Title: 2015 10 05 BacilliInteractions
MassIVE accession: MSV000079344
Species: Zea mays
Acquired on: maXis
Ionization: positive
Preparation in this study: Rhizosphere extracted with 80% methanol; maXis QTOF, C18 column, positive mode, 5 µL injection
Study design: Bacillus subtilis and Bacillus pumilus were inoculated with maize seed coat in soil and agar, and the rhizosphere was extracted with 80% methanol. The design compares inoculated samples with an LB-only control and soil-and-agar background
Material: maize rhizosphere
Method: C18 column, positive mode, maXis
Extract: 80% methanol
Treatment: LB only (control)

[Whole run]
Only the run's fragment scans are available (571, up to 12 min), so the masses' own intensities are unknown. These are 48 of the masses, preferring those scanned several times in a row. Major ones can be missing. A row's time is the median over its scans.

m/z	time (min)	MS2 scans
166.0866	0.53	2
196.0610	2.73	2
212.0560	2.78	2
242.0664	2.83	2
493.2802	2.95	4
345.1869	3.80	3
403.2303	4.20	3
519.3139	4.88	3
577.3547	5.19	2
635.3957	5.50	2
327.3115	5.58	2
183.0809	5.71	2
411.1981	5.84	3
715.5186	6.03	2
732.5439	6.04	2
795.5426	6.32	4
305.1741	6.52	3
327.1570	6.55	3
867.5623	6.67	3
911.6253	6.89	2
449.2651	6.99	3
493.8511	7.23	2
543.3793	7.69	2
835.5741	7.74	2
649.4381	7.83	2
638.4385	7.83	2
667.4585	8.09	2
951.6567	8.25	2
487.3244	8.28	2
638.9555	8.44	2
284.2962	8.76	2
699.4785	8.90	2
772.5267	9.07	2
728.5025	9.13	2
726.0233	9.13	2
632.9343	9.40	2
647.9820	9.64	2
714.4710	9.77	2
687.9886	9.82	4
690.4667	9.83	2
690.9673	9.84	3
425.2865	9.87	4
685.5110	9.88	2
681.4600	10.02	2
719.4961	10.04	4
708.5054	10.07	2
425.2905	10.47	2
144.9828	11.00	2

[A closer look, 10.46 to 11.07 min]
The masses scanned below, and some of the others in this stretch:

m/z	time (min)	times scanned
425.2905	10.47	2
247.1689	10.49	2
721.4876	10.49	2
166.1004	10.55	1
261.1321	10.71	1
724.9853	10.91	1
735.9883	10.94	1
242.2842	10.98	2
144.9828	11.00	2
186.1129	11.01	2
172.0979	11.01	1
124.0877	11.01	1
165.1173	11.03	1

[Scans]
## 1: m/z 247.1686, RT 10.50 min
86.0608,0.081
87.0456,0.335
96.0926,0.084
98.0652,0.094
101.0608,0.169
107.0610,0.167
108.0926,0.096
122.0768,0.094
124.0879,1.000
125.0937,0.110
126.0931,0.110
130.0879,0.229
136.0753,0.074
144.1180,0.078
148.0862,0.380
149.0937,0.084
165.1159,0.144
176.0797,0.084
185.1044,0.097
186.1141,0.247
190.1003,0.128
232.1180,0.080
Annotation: Tentative composition C16H23O2+. Some main peaks are unassigned, so the spectrum may be mixed.

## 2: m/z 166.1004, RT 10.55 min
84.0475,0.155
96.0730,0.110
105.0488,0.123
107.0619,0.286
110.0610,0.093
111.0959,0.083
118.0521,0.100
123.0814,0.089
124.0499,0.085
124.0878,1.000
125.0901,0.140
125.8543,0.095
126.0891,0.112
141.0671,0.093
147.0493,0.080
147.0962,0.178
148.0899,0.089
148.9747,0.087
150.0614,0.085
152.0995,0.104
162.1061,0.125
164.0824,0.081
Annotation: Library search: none. No confident formula. Small ions: 123.0814 C8H11O+, 110.0610 C6H8NO+.

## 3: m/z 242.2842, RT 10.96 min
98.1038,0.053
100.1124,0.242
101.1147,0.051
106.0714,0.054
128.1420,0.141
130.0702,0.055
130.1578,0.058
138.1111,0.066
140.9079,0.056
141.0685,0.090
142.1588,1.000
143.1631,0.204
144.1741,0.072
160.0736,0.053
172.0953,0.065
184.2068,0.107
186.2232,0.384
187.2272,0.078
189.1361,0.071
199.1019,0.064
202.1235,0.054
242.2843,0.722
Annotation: Composition C16H36N+; not identified further.
Annotated peaks:
- m/z 100.1124 C6H14N+
- m/z 142.1588 C9H20N+
- m/z 144.1741 C9H22N+ loss of C7H14
- m/z 184.2068 C12H26N+ loss of C4H10
- m/z 186.2232 C12H28N+ loss of C4H8
- m/z 242.2843 precursor

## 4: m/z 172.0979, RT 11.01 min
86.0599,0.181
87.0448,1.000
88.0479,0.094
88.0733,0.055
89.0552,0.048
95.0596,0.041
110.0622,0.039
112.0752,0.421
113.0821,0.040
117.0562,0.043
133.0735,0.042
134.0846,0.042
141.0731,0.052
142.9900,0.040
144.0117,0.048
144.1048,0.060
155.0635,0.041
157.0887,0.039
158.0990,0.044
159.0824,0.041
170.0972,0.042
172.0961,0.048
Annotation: Tentative composition C8H14NO3+.
Annotated peaks:
- m/z 86.0599 C4H8NO+ loss of C4H6O2
- m/z 87.0448 C4H7O2+ loss of C4H7NO
- m/z 112.0752 C6H10NO+ loss of C2H4O2
- m/z 117.0562 C5H9O3+ loss of C3H5N
- m/z 172.0961 precursor

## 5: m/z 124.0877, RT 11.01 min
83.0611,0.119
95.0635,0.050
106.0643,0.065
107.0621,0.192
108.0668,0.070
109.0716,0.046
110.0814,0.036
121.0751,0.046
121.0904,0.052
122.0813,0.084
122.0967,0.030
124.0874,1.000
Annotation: Tentative composition C6H10N3+. This scan alone may not settle the call.

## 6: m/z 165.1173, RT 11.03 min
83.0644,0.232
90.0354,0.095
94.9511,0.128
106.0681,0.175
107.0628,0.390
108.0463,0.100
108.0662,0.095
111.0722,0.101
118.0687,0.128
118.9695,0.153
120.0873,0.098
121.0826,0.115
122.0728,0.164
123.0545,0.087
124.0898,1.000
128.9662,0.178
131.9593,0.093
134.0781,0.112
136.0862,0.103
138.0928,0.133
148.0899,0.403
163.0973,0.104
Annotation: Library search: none. No confident formula. Small ions: 138.0928 C8H12NO+.

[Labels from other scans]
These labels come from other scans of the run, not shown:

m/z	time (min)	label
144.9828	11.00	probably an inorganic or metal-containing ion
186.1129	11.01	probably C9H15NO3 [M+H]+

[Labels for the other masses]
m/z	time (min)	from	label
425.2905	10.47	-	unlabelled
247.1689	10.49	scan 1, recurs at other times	tentatively C16H23O2+ (the spectrum may be mixed) (perhaps background, or a peak's tail)
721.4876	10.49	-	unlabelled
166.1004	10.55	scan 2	unlabelled
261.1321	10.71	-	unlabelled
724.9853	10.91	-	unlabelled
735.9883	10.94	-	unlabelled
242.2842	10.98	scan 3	C16H36N+
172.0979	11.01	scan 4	tentatively C8H14NO3+
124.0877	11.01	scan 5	tentatively C6H10N3+
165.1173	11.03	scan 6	unlabelled